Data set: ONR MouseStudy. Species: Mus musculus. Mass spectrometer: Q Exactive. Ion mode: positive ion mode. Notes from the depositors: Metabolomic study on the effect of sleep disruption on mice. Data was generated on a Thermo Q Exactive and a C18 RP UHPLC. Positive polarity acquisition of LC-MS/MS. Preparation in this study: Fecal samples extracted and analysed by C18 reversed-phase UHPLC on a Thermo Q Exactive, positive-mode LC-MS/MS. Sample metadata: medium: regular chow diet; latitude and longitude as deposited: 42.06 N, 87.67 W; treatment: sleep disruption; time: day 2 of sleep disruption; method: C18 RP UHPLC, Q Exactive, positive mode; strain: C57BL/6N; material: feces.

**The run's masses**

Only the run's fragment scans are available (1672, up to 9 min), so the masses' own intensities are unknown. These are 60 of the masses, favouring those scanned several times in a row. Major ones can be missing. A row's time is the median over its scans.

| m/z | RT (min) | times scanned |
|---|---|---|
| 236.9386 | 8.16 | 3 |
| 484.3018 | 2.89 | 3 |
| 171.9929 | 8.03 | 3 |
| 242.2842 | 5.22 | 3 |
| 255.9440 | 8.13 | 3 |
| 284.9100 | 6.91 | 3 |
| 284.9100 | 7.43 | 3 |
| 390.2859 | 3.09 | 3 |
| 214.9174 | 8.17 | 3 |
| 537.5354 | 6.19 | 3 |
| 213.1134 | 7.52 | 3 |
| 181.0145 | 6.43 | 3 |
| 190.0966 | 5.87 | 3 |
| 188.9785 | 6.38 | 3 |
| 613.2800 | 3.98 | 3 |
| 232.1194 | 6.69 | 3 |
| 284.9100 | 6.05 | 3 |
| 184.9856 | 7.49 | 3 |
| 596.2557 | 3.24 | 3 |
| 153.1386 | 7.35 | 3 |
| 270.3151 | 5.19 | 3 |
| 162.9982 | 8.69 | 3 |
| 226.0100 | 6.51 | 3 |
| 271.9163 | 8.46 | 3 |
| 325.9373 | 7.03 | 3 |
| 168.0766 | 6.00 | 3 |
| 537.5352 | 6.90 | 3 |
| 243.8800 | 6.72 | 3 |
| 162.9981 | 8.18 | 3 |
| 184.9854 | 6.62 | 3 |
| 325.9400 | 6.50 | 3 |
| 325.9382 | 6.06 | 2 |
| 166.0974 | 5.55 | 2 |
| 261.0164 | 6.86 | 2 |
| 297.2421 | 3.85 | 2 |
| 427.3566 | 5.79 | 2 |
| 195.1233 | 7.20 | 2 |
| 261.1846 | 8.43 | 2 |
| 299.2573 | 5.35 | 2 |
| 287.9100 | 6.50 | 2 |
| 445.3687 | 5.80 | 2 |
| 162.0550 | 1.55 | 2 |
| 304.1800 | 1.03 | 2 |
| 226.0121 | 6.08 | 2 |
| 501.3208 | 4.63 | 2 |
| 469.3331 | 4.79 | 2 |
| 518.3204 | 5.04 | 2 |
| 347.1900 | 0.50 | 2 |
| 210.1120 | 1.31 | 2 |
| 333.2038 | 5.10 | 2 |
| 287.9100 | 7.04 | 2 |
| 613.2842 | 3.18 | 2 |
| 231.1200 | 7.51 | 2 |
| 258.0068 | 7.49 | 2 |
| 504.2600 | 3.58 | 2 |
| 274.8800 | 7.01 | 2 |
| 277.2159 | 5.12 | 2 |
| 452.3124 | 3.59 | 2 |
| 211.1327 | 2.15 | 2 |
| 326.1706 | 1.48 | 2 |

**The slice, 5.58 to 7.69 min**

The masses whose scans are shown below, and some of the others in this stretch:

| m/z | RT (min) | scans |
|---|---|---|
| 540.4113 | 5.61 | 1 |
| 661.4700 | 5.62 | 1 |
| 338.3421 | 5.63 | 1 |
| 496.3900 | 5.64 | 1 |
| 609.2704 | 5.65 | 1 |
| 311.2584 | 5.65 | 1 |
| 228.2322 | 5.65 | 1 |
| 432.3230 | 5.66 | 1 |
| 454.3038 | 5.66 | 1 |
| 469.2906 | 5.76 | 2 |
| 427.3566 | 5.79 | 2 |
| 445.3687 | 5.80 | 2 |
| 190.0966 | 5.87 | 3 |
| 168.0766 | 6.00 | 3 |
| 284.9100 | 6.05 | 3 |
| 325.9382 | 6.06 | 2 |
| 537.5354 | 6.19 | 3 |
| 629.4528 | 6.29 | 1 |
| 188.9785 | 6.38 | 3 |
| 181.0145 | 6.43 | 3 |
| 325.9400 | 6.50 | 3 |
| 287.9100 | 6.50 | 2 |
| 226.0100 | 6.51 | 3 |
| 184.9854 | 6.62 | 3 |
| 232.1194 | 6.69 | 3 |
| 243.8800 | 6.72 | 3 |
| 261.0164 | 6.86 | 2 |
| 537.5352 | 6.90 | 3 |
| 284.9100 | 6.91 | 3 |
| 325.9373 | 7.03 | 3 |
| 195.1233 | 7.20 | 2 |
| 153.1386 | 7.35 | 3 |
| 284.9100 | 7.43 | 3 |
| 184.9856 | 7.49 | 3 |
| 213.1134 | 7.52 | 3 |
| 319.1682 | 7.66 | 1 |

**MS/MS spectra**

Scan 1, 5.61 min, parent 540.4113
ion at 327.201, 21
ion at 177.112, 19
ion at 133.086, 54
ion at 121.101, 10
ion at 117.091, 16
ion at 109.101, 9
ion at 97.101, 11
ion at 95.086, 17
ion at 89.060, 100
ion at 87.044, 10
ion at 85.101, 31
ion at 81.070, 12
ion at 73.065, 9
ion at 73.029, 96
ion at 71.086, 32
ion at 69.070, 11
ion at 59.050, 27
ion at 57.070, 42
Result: Ion C27H58NO9+, likely [M+NH4]+ of C27H54O9; structure open.
Peaks: 327.201 C14H31O8+; 177.112 C8H17O4+; 133.086 C6H13O3+; 121.101 C9H13+; 117.091 C6H13O2+; 109.101 C8H13+; 97.101 C7H13+; 95.086 C7H11+; 89.060 C4H9O2+; 87.044 C4H7O2+; 85.101 C6H13+; 81.070 C6H9+; 73.065 C4H9O+; 73.029 C3H5O2+; 71.086 C5H11+; 69.070 C5H9+; 59.050 C3H7O+; 57.070 C4H9+
Structure candidates for C27H54O9 [M+NH4]+, most likely first: CCCCCCCCCCCCC(=O)OCCOCCOCCOCCOCCOCCOCCO (in silico) 0.12; something else 0.88

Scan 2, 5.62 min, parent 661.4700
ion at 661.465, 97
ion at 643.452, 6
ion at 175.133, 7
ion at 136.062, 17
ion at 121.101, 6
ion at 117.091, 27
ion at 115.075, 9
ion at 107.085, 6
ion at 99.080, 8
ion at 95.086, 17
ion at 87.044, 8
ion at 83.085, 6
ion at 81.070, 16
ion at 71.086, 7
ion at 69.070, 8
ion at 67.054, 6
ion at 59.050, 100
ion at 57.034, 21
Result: Tentative composition C37H66NaO8+. This ion alone may not settle the call.
Peaks: 661.465 C37H66NaO8+ precursor; 643.452 C37H64NaO7+ (loss of H2O); 175.133 C9H19O3+; 121.101 C9H13+; 117.091 C6H13O2+; 115.075 C6H11O2+; 107.085 C8H11+; 99.080 C6H11O+; 95.086 C7H11+; 87.044 C4H7O2+; 83.085 C6H11+; 81.070 C6H9+; 71.086 C5H11+; 69.070 C5H9+; 67.054 C5H7+; 59.050 C3H7O+; 57.034 C3H5O+

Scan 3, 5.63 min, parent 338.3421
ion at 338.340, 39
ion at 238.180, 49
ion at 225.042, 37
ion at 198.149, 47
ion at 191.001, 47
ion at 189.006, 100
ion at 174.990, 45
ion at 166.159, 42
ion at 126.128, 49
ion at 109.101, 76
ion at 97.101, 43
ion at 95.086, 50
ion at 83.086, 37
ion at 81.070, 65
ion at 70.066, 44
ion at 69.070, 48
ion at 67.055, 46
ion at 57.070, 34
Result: The ion is C22H44NO+.
Peaks: 338.340 C22H44NO+ precursor; 166.159 C11H20N+ (loss of C11H24O); 126.128 C8H16N+; 109.101 C8H13+; 97.101 C7H13+; 95.086 C7H11+; 83.086 C6H11+; 81.070 C6H9+; 70.066 C4H8N+; 69.070 C5H9+; 67.055 C5H7+; 57.070 C4H9+

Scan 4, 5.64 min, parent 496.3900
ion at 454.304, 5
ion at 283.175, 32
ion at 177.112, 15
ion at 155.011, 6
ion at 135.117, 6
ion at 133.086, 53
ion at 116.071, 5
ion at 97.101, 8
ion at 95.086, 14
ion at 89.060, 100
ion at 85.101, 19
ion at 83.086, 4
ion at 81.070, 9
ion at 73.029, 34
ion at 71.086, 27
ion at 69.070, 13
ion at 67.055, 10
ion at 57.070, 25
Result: Small ions: 135.117 C10H15+, 116.071 C5H10NO2+, 97.101 C7H13+, 95.086 C7H11+, 89.060 C4H9O2+, 85.101 C6H13+, 81.070 C6H9+, 73.029 C3H5O2+, 71.086 C5H11+, 69.070 C5H9+, 67.055 C5H7+, 57.070 C4H9+. No confident formula. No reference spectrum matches.

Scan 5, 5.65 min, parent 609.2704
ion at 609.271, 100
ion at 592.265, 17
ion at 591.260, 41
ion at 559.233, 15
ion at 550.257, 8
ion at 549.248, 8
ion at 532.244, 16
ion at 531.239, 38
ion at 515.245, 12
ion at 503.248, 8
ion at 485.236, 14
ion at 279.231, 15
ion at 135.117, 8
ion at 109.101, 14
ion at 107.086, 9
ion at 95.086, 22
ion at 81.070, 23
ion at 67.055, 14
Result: Tentative composition C35H37N4O6+.
Peaks: 609.271 C35H37N4O6+ precursor; 591.260 C35H35N4O5+ (loss of H2O); 559.233 C34H31N4O4+; 549.248 C33H33N4O4+ (loss of C2H4O2); 531.239 C33H31N4O3+ (loss of C2H6O3); 503.248 C32H31N4O2+ (loss of C3H6O4); 135.117 C10H15+; 109.101 C8H13+; 107.086 C8H11+; 95.086 C7H11+; 81.070 C6H9+; 67.055 C5H7+

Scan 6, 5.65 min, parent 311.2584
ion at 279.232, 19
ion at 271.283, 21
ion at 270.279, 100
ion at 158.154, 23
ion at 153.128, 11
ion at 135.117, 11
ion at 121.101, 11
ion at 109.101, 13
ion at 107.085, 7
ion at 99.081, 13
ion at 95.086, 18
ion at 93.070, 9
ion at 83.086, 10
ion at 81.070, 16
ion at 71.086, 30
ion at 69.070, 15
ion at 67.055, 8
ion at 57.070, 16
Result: The ion is C19H35O3+.
Peaks: 279.232 C18H31O2+ (loss of CH4O); 153.128 C10H17O+ (loss of C9H18O2); 135.117 C10H15+ (loss of C9H20O3); 121.101 C9H13+ (loss of C10H22O3); 109.101 C8H13+; 107.085 C8H11+; 99.081 C6H11O+; 95.086 C7H11+; 93.070 C7H9+; 83.086 C6H11+; 81.070 C6H9+; 71.086 C5H11+; 69.070 C5H9+; 67.055 C5H7+; 57.070 C4H9+

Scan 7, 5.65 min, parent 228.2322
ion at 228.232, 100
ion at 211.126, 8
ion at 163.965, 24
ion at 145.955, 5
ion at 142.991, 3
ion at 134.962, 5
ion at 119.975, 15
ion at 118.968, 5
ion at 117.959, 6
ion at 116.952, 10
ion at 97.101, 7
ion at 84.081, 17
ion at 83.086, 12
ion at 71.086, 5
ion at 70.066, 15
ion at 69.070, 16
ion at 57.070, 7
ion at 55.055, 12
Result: Ion C14H30NO+, likely [M+H]+ of C14H29NO; structure open.
Peaks: 228.232 C14H30NO+ precursor; 97.101 C7H13+ (loss of C7H17NO); 84.081 C5H10N+ (loss of C9H20O); 83.086 C6H11+ (loss of C8H19NO); 71.086 C5H11+ (loss of C9H19NO); 70.066 C4H8N+ (loss of C10H22O); 69.070 C5H9+ (loss of C9H21NO); 57.070 C4H9+ (loss of C10H21NO); 55.055 C4H7+ (loss of C10H23NO)

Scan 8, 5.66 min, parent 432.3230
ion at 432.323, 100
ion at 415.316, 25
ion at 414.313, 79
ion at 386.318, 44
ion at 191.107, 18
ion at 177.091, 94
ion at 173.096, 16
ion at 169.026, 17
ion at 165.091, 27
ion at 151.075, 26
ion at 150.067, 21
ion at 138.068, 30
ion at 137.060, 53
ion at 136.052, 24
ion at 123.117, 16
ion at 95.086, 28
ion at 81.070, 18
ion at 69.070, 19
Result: Neutral losses: H2O to 414.313, CH2O2 to 386.318. Ranked ion formulas (unconfirmed): C25H42N3O3+, score 0.89. The first would be C25H41N3O3 as [M+H]+. If C25H42N3O3+: fragments: 414.313 C25H40N3O2+, 386.318 C24H40N3O+, 191.107 C12H15O2+, 177.091 C11H13O2+, 173.096 C12H13O+, 165.091 C10H13O2+, 151.075 C9H11O2+, 137.060 C8H9O2+, 123.117 C9H15+, 95.086 C7H11+, 81.070 C6H9+, 69.070 C5H9+. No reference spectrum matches.

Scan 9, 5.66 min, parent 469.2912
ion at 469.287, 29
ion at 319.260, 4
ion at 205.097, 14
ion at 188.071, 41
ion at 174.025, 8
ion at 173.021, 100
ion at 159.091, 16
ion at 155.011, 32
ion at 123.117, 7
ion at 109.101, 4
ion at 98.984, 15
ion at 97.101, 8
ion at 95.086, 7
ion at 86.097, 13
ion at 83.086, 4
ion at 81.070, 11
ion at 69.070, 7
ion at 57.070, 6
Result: Small ions: 159.091 C10H11N2+, 123.117 C9H15+, 97.101 C7H13+, 95.086 C7H11+, 86.097 C5H12N+, 81.070 C6H9+, 69.070 C5H9+, 57.070 C4H9+. No confident formula. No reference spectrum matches.

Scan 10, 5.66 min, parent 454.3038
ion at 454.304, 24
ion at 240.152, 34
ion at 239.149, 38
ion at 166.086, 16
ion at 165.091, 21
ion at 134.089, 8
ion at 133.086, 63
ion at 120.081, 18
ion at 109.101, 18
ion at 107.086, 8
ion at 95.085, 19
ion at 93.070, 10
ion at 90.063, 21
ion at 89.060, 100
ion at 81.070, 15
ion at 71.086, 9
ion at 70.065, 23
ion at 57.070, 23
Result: Small ions: 120.081 C8H10N+, 109.101 C8H13+, 107.086 C8H11+, 95.085 C7H11+, 93.070 C7H9+, 89.060 C4H9O2+, 81.070 C6H9+, 71.086 C5H11+, 70.065 C4H8N+, 57.070 C4H9+. Ranked ion formulas (unconfirmed): C21H44NO9+, score 0.13. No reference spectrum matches.

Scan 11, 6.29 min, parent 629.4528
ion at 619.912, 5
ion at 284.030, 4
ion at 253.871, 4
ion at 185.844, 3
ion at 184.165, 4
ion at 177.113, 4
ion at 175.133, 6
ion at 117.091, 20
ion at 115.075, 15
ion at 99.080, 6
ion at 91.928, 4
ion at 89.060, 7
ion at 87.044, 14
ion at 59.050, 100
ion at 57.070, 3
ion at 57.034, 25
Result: Ranked ion formulas (unconfirmed): C35H66O7P+, score 0.51; C37H61N2O6+, score 0.12. The first would be C35H65O7P as [M+H]+. If C35H66O7P+: fragment formulas: 175.133 C9H19O3+, 117.091 C6H13O2+, 115.075 C6H11O2+, 99.080 C6H11O+, 87.044 C4H7O2+, 59.050 C3H7O+, 57.034 C3H5O+. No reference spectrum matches.

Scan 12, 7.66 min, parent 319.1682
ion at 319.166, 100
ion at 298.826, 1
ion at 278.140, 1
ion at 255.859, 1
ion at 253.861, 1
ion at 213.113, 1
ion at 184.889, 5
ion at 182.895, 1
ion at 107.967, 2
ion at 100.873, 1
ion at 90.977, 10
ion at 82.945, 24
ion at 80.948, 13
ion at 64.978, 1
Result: Tentative composition C18H19N6+. This ion alone may not settle the call.

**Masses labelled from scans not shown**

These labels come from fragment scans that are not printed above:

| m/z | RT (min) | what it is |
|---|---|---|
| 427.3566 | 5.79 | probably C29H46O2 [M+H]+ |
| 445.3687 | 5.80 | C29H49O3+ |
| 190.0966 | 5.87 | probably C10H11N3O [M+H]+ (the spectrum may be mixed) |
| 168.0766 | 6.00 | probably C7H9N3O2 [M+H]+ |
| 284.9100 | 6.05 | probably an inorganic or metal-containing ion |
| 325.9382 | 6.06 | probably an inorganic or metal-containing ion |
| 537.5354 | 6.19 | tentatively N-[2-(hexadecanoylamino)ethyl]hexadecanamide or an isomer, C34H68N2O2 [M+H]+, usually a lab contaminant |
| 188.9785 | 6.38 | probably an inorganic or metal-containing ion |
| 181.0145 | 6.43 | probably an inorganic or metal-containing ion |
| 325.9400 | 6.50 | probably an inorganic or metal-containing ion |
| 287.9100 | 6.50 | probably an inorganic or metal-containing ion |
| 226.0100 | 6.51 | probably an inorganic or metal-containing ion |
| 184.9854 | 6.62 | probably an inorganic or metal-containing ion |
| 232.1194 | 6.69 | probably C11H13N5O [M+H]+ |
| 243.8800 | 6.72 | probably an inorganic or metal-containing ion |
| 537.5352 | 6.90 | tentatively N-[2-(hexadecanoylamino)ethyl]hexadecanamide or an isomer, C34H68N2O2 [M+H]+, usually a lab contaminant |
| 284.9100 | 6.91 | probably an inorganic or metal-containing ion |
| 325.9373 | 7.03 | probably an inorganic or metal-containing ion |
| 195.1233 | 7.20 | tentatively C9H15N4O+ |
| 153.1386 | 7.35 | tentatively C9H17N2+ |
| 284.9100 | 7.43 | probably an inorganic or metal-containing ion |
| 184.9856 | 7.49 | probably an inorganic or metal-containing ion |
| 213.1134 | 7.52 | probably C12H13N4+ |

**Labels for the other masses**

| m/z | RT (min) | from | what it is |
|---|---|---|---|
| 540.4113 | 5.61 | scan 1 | probably C27H54O9 [M+NH4]+ |
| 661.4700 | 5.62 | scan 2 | tentatively C37H66NaO8+ |
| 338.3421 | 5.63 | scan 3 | C22H44NO+ |
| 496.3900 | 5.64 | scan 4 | unlabelled |
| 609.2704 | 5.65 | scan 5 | tentatively C35H37N4O6+ |
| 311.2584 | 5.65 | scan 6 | C19H35O3+ |
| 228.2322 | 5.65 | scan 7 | probably C14H29NO [M+H]+ |
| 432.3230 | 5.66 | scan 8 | unlabelled |
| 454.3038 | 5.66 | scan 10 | unlabelled |
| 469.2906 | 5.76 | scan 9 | unlabelled |
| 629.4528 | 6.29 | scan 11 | unlabelled |
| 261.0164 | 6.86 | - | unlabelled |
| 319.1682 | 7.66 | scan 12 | tentatively C18H19N6+ |